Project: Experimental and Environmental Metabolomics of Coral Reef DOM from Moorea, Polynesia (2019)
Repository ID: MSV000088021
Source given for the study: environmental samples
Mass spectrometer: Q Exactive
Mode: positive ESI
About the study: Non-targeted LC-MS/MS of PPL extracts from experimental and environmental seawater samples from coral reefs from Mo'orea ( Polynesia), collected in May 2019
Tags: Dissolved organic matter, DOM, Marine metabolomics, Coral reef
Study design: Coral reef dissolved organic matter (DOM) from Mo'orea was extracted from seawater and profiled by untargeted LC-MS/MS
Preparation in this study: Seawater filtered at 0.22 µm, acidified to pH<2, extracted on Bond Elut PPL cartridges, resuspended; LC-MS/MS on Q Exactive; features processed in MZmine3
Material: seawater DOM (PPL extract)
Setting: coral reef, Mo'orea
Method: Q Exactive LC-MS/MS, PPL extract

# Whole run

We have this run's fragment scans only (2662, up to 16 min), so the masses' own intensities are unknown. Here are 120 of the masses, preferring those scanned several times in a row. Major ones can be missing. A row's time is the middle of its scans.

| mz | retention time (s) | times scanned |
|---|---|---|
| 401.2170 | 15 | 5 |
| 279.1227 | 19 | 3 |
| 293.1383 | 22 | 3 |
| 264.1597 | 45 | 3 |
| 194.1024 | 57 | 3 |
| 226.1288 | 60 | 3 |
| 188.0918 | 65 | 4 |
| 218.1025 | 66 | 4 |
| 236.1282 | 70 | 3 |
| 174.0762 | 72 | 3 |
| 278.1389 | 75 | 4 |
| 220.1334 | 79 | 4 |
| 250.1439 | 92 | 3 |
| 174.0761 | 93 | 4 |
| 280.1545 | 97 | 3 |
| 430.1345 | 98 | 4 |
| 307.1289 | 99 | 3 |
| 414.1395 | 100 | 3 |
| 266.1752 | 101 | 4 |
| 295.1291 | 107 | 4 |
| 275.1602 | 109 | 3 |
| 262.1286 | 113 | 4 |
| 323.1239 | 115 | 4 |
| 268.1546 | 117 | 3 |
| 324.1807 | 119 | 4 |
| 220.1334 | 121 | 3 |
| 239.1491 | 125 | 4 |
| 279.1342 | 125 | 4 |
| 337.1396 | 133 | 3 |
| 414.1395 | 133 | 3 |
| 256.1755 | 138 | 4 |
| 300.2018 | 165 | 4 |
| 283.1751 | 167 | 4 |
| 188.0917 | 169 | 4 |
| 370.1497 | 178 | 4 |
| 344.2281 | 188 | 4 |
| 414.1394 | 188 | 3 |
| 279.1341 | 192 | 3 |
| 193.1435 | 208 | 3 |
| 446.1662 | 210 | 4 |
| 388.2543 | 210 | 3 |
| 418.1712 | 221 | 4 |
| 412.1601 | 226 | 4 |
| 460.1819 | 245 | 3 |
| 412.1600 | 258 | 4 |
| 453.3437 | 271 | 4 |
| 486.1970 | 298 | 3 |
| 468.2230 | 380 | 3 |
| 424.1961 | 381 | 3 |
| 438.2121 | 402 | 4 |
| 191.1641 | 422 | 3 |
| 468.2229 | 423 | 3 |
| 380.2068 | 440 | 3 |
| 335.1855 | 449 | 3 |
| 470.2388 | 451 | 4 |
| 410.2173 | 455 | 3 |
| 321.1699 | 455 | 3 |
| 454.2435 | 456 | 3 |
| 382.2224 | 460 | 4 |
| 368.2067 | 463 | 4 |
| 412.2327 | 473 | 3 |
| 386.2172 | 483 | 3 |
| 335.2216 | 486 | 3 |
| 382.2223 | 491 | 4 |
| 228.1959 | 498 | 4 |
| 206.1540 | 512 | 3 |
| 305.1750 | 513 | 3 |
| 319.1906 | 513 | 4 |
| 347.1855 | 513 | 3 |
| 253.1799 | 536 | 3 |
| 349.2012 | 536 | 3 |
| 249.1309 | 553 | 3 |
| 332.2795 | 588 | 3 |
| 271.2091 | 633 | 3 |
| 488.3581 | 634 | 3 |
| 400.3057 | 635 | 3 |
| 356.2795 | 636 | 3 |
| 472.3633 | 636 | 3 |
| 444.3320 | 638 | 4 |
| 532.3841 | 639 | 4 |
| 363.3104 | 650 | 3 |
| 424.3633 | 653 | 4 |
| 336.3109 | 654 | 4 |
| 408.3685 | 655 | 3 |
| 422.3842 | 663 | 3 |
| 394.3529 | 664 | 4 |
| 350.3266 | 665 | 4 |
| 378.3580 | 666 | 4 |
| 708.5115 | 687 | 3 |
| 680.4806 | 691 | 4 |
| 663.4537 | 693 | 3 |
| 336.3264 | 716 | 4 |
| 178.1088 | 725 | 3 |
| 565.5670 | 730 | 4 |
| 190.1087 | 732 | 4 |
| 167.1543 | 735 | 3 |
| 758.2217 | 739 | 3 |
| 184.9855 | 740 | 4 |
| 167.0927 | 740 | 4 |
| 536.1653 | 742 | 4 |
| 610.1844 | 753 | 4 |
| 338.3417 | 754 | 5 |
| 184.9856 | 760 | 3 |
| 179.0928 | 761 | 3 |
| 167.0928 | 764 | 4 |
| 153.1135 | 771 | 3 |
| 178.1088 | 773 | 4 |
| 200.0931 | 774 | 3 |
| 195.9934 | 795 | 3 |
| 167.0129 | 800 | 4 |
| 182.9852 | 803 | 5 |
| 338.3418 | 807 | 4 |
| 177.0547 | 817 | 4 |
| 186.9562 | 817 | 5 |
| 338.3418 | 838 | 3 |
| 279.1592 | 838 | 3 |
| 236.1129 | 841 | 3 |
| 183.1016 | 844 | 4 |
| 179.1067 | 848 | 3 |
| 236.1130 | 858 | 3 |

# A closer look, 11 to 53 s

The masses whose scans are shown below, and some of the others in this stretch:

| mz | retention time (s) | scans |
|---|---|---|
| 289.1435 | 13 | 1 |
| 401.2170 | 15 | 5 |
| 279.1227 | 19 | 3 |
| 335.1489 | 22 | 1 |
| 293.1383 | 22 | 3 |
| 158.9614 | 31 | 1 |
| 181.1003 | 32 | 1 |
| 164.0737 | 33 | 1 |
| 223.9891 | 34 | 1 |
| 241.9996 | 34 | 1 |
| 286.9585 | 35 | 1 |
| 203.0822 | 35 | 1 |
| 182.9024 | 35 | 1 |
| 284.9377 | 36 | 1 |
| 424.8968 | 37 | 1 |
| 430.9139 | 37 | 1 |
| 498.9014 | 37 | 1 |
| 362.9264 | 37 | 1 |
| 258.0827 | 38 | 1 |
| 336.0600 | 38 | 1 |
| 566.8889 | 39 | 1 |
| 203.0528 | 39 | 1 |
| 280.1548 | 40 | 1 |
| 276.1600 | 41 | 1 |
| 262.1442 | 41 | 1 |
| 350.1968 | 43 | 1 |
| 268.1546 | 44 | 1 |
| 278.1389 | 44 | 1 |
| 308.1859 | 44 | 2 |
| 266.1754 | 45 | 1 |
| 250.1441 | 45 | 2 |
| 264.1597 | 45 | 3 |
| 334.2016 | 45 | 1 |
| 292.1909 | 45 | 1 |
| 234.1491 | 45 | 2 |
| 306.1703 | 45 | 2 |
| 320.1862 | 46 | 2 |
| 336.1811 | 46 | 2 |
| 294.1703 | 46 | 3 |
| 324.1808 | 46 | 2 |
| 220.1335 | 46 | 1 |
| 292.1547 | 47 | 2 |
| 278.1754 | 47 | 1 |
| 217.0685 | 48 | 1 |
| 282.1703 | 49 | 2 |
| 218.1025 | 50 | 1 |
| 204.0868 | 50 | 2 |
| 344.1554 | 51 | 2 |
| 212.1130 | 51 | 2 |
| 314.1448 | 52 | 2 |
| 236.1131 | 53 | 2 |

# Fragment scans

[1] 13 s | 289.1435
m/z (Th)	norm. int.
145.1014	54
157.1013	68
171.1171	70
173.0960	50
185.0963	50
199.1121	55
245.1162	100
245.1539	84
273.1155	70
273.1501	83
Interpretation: Composition C17H21O4+; not identified further.
Annotated peaks:
m/z 245.1539 C16H21O2+ (CO2 lost)
m/z 199.1121 C14H15O+ (C3H6O3 lost)
m/z 185.0963 C13H13O+ (C4H8O3 lost)
m/z 173.0960 C12H13O+ (C5H8O3 lost)
m/z 171.1171 C13H15+ (C4H6O4 lost)
m/z 157.1013 C12H13+ (C5H8O4 lost)
m/z 145.1014 C11H13+ (C6H8O4 lost)

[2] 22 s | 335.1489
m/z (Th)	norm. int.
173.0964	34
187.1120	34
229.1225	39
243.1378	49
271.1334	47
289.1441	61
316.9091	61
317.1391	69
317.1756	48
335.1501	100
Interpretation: Ion C18H23O6+, likely [M+H]+ of C18H22O6; structure open.
Annotated peaks:
m/z 335.1501 C18H23O6+ (precursor)
m/z 317.1391 C18H21O5+ (H2O lost)
m/z 289.1441 C17H21O4+ (CH2O2 lost)
m/z 271.1334 C17H19O3+ (CH2O2 + H2O lost)
m/z 243.1378 C16H19O2+ (C2H4O4 lost)
m/z 229.1225 C15H17O2+ (C3H6O4 lost)
m/z 187.1120 C13H15O+ (C5H8O5 lost)
m/z 173.0964 C12H13O+ (C6H10O5 lost)

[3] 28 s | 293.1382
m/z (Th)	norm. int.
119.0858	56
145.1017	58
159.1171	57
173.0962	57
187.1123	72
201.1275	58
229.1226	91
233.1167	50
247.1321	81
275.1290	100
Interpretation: Precursor loses CH2O2 to 247.1321, C2H4O2 to 233.1167, CH2O2 + H2O to 229.1226. By mass alone: 159.1171 C12H15+, 145.1017 C11H13+, 119.0858 C9H11+.

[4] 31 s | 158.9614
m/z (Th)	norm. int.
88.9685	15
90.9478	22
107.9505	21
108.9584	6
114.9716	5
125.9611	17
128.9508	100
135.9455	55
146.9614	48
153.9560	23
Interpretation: Reads as salt cluster ion.

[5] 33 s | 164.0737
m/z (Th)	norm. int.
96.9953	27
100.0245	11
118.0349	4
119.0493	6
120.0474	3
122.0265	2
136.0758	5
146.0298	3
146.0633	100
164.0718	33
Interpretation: Precursor loses H2O to 146.0633. Ranked ion formulas (unconfirmed): C6H14NO2S+ 0.52. Top candidate: [M+H]+ of C6H13NO2S.

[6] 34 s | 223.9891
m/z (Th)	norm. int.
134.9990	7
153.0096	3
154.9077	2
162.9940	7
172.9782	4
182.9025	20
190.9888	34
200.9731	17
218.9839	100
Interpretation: Reads as metal adduct ion.

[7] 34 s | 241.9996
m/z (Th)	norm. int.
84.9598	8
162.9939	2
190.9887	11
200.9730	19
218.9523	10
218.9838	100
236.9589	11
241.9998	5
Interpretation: Reads as inorganic or metal-containing ion.

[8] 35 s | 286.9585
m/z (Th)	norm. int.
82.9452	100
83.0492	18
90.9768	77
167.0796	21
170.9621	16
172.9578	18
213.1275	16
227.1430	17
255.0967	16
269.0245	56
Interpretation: Reads as inorganic or metal-containing ion. A better scan would help confirm this.

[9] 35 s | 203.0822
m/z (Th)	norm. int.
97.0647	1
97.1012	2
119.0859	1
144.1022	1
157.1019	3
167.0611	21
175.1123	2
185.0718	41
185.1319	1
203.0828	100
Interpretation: Tentative composition C6H16N2NaO2S+. This ion alone may not settle the call.
Annotated peaks:
m/z 203.0828 C6H16N2NaO2S+ (precursor)
m/z 185.0718 C6H14N2NaOS+ (H2O lost)

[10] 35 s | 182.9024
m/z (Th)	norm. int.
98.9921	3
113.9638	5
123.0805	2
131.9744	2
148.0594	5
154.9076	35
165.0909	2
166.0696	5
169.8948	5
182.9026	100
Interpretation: Reads as inorganic or metal-containing ion. A better scan would help confirm this.

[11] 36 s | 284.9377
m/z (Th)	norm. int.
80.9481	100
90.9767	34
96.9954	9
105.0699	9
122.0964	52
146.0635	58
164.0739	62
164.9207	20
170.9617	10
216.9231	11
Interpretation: Reads as inorganic or metal-containing ion. A better scan would help confirm this.

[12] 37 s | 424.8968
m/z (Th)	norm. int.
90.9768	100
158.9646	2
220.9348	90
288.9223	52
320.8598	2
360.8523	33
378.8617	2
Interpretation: Reads as inorganic or metal-containing ion.

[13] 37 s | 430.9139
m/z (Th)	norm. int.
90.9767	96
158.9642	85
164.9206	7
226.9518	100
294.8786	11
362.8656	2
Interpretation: Reads as salt cluster ion.

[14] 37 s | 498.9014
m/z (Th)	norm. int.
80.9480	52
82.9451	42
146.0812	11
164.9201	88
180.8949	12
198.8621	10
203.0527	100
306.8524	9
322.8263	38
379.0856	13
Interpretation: Reads as salt cluster ion.

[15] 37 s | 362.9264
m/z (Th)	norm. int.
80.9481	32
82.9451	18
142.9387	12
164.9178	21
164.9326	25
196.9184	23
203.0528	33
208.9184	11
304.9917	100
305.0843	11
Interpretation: Reads as salt cluster ion.

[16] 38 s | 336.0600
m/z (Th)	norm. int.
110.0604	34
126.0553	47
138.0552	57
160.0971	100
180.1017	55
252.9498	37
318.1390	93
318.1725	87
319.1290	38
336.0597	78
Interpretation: Reads as inorganic or metal-containing ion. A better scan would help confirm this.

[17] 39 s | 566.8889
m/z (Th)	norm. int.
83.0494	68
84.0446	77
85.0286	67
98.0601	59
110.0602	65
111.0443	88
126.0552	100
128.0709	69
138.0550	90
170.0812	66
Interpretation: Reads as salt cluster ion. A better scan would help confirm this.

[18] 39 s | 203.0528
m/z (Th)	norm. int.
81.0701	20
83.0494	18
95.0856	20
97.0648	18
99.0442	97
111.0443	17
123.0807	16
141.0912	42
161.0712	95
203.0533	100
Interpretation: No annotation.

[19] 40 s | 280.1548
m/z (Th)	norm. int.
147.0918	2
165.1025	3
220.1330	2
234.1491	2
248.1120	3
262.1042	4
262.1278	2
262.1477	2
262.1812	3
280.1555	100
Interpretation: Composition C15H22NO4+; not identified further. A better scan would help confirm this.
Annotated peaks:
m/z 280.1555 C15H22NO4+ (precursor)
m/z 234.1491 C14H20NO2+ (CH2O2 lost)
m/z 220.1330 C13H18NO2+ (C2H4O2 lost)

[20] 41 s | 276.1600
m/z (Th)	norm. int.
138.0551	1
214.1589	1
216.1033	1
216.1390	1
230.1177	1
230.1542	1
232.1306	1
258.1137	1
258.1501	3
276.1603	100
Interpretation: Composition C16H22NO3+; not identified further.
Structure candidates for C16H21NO3 [M+H]+, most likely first:
0.11 Annotine, CC12CC34C5CCCN3CC=CC4(O)C1CC5OC2=O
0.04 O=C1CC2=C(CCCN3CCC4=CCC(O)CC423)CO1
0.03 Annotinine, CC1CC23C4CCCN2CC2OC2C13C1CC4OC1=O
0.82 none of these
Annotated peaks:
m/z 276.1603 C16H22NO3+ (precursor)
m/z 230.1542 C15H20NO+ (CH2O2 lost)
m/z 230.1177 C14H16NO2+ (C2H6O lost)
m/z 216.1390 C14H18NO+ (C2H4O2 lost)
m/z 214.1589 C15H20N+ (CH2O3 lost)
m/z 138.0551 C7H8NO2+ (C9H14O lost)

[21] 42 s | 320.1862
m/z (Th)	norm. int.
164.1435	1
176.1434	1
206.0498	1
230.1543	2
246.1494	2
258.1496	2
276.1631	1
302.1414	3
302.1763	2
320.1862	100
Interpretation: Tentative composition C18H26NO4+.
Annotated peaks:
m/z 320.1862 C18H26NO4+ (precursor)
m/z 258.1496 C16H20NO2+ (C2H6O2 lost)
m/z 246.1494 C15H20NO2+ (C3H6O2 lost)
m/z 230.1543 C15H20NO+ (C3H6O3 lost)
m/z 176.1434 C12H18N+ (C6H8O4 lost)
m/z 164.1435 C11H18N+ (C7H8O4 lost)

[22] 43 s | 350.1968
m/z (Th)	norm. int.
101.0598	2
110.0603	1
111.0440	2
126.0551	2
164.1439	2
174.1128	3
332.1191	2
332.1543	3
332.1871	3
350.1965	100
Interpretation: Ion C19H28NO5+, likely [M+H]+ of C19H27NO5; structure open. A better scan would help confirm this.
Annotated peaks:
m/z 350.1965 C19H28NO5+ (precursor)
m/z 174.1128 C8H16NO3+ (C11H12O2 lost)
m/z 164.1439 C11H18N+ (C8H10O5 lost)
m/z 126.0551 C6H8NO2+
m/z 111.0440 C6H7O2+
m/z 110.0603 C6H8NO+
m/z 101.0598 C5H9O2+

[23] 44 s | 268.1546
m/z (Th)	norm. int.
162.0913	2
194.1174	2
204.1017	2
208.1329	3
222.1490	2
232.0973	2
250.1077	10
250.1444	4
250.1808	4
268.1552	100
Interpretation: Tentative composition C14H22NO4+.
Annotated peaks:
m/z 268.1552 C14H22NO4+ (precursor)
m/z 250.1444 C14H20NO3+ (H2O lost)
m/z 222.1490 C13H20NO2+ (CH2O2 lost)
m/z 208.1329 C12H18NO2+ (C2H4O2 lost)
m/z 204.1017 C12H14NO2+
m/z 194.1174 C11H16NO2+ (C3H6O2 lost)
m/z 162.0913 C10H12NO+ (C4H10O3 lost)

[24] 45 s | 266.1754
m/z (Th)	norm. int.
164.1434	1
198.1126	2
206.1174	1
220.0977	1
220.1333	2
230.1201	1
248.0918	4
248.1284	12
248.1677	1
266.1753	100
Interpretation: Composition C15H24NO3+; not identified further. A better scan would help confirm this.

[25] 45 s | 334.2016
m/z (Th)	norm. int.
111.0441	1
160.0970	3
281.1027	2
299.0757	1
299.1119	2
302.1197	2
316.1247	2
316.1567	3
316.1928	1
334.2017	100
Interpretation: Tentative composition C19H28NO4+.

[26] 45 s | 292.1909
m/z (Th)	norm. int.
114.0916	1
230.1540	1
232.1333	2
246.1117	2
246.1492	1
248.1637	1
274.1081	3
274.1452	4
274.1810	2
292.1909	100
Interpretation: Tentative composition C17H26NO3+. A better scan would help confirm this.
Annotated peaks:
m/z 292.1909 C17H26NO3+ (precursor)
m/z 274.1810 C17H24NO2+ (H2O lost)
m/z 246.1492 C15H20NO2+ (C2H6O lost)
m/z 232.1333 C14H18NO2+ (C3H8O lost)
m/z 230.1540 C15H20NO+ (C2H6O2 lost)
m/z 114.0916 C6H12NO+ (C11H14O2 lost)

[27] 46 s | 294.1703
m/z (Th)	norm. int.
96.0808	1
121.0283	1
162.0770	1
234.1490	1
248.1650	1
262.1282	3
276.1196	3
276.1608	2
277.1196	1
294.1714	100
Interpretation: Tentative composition C16H24NO4+. A better scan would help confirm this.
Annotated peaks:
m/z 294.1714 C16H24NO4+ (precursor)
m/z 248.1650 C15H22NO2+ (CH2O2 lost)
m/z 234.1490 C14H20NO2+ (C2H4O2 lost)
m/z 162.0770 C6H12NO4+ (C10H12 lost)
m/z 121.0283 C7H5O2+ (C9H19NO2 lost)
m/z 96.0808 C6H10N+ (C10H14O4 lost)

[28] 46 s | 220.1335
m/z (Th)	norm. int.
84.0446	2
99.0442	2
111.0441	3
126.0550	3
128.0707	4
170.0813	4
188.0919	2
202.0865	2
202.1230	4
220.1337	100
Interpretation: Ion C13H18NO2+, likely [M+H]+ of C13H17NO2; structure open.
Annotated peaks:
m/z 220.1337 C13H18NO2+ (precursor)
m/z 202.1230 C13H16NO+ (H2O lost)
m/z 128.0707 C6H10NO2+ (C7H8 lost)
m/z 126.0550 C6H8NO2+ (C7H10 lost)
m/z 111.0441 C6H7O2+ (C7H11N lost)
m/z 99.0442 C5H7O2+ (C8H11N lost)
m/z 84.0446 C4H6NO+ (C9H12O lost)

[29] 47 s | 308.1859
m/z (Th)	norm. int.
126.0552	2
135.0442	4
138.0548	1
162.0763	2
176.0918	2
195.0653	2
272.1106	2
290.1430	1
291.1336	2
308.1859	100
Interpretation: Composition C17H26NO4+; not identified further. A better scan would help confirm this.
Annotated peaks:
m/z 308.1859 C17H26NO4+ (precursor)
m/z 195.0653 C10H11O4+ (C7H15N lost)
m/z 176.0918 C7H14NO4+ (C10H12 lost)
m/z 162.0763 C6H12NO4+ (C11H14 lost)
m/z 138.0548 C7H8NO2+ (C10H18O2 lost)
m/z 135.0442 C8H7O2+ (C9H19NO2 lost)
m/z 126.0552 C6H8NO2+ (C11H18O2 lost)

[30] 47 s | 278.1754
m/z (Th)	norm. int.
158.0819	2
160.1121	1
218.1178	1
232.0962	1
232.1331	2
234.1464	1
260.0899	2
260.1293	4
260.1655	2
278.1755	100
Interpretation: Tentative composition C16H24NO3+.
Annotated peaks:
m/z 278.1755 C16H24NO3+ (precursor)
m/z 260.1655 C16H22NO2+ (H2O lost)
m/z 232.1331 C14H18NO2+ (C2H6O lost)
m/z 218.1178 C13H16NO2+ (C3H8O lost)
m/z 160.1121 C11H14N+ (C5H10O3 lost)
m/z 158.0819 C7H12NO3+ (C9H12 lost)

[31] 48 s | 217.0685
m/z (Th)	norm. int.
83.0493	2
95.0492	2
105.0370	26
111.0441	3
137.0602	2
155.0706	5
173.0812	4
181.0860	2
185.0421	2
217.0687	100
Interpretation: Tentative composition C7H14NaO6+. A better scan would help confirm this.

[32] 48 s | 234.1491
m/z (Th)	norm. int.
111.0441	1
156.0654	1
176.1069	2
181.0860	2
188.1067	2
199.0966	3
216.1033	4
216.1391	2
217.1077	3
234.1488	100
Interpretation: Tentative composition C14H20NO2+. A better scan would help confirm this.
Annotated peaks:
m/z 234.1488 C14H20NO2+ (precursor)
m/z 216.1391 C14H18NO+ (H2O lost)
m/z 188.1067 C12H14NO+ (C2H6O lost)
m/z 176.1069 C11H14NO+ (C3H6O lost)
m/z 111.0441 C6H7O2+ (C8H13N lost)

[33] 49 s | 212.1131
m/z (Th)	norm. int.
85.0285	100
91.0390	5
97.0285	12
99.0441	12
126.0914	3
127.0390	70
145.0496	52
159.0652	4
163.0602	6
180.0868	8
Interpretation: [M+NH4]+ of C7H14O6; a weak lead is Methyl beta-galactoside, COC1OC(CO)C(O)C(O)C1O or something close to it. Likely class: Organooxygen compounds.
Annotated peaks:
m/z 180.0868 C6H14NO5+ (CH4O lost)
m/z 163.0602 C6H11O5+
m/z 159.0652 C7H11O4+ (2 H2O + NH3 lost)
m/z 145.0496 C6H9O4+
m/z 127.0390 C6H7O3+
m/z 99.0441 C5H7O2+
m/z 97.0285 C5H5O2+
m/z 91.0390 C3H7O3+ (C4H11NO3 lost)
m/z 85.0285 C4H5O2+

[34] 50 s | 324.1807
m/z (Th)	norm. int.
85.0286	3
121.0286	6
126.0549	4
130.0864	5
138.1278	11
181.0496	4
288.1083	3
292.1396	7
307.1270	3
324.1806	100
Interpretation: Tentative composition C17H26NO5+. A better scan would help confirm this.
Annotated peaks:
m/z 324.1806 C17H26NO5+ (precursor)
m/z 181.0496 C9H9O4+ (C8H17NO lost)
m/z 121.0286 C7H5O2+
m/z 85.0286 C4H5O2+

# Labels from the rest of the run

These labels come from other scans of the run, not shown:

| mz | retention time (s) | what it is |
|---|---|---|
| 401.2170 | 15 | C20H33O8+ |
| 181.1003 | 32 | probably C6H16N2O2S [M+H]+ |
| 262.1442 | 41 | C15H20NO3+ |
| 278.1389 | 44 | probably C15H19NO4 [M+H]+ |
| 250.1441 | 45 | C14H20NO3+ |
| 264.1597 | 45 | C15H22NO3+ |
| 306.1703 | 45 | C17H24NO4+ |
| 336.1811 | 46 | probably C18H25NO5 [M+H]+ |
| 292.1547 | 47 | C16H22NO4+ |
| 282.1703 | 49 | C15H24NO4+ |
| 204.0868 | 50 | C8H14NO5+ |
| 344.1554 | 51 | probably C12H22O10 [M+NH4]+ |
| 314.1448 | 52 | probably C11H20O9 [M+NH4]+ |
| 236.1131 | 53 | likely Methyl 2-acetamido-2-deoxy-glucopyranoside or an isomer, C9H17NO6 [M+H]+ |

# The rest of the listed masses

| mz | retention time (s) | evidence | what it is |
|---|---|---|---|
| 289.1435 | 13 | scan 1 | C17H21O4+ |
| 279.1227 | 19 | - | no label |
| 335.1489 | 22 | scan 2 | probably C18H22O6 [M+H]+ |
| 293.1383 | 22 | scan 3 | no label |
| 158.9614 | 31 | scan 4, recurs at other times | probably a salt cluster ion (perhaps background, or a peak's tail) |
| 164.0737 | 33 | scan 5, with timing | probably [M+H-NH3]+ of the molecule that gives 181.1003 (C6H16N2O2S) |
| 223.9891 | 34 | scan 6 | probably a metal adduct ion |
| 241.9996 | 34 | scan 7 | probably an inorganic or metal-containing ion |
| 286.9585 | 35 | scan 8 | probably an inorganic or metal-containing ion |
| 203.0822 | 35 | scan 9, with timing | probably [M+Na]+ of the molecule that gives 181.1003 (C6H16N2O2S) |
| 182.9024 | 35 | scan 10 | probably an inorganic or metal-containing ion |
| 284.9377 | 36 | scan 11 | probably an inorganic or metal-containing ion |
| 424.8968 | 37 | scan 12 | probably an inorganic or metal-containing ion |
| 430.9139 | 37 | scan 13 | probably a salt cluster ion |
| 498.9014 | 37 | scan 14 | probably a salt cluster ion |
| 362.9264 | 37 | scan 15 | probably a salt cluster ion |
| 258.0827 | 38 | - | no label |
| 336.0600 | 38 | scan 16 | probably an inorganic or metal-containing ion |
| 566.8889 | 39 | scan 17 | probably a salt cluster ion |
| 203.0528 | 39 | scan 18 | no label |
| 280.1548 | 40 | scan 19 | probably C15H22NO4+ |
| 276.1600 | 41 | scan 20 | C16H22NO3+ |
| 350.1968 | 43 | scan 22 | probably C19H27NO5 [M+H]+ |
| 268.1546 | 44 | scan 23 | tentatively C14H22NO4+ |
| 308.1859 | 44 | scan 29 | probably C17H26NO4+ |
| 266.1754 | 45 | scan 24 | probably C15H24NO3+ |
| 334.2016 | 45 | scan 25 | tentatively C19H28NO4+ |
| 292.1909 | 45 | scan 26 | tentatively C17H26NO3+ |
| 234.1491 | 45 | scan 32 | tentatively C14H20NO2+ |
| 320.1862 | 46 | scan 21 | tentatively C18H26NO4+ |
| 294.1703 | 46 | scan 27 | tentatively C16H24NO4+ |
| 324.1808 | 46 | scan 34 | tentatively C17H26NO5+ |
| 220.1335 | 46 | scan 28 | probably C13H17NO2 [M+H]+ |
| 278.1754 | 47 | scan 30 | tentatively C16H24NO3+ |
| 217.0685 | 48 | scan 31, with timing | probably [M+Na]+ of the molecule that gives 212.1130 (tentatively Methyl beta-galactoside or an isomer) |
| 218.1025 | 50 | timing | probably [M+H-H2O]+ of the molecule that gives 236.1131 (likely Methyl 2-acetamido-2-deoxy-glucopyranoside or an isomer) |
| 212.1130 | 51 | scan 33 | tentatively Methyl beta-galactoside or an isomer, C7H14O6 [M+NH4]+ |

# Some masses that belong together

- At 32 s, 3 masses probably come from one molecule, C6H16N2O2S: 181.1003 [M+H]+, 203.0822 [M+Na]+ and 164.0737 [M+H-NH3]+.
- At 51 s, 2 masses probably come from one molecule, tentatively Methyl beta-galactoside or an isomer (C7H14O6): 212.1130 [M+NH4]+ and 217.0685 [M+Na]+.
- At 53 s, 2 masses probably come from one molecule, likely Methyl 2-acetamido-2-deoxy-glucopyranoside or an isomer (C9H17NO6): 236.1131 [M+H]+ and 218.1025 [M+H-H2O]+.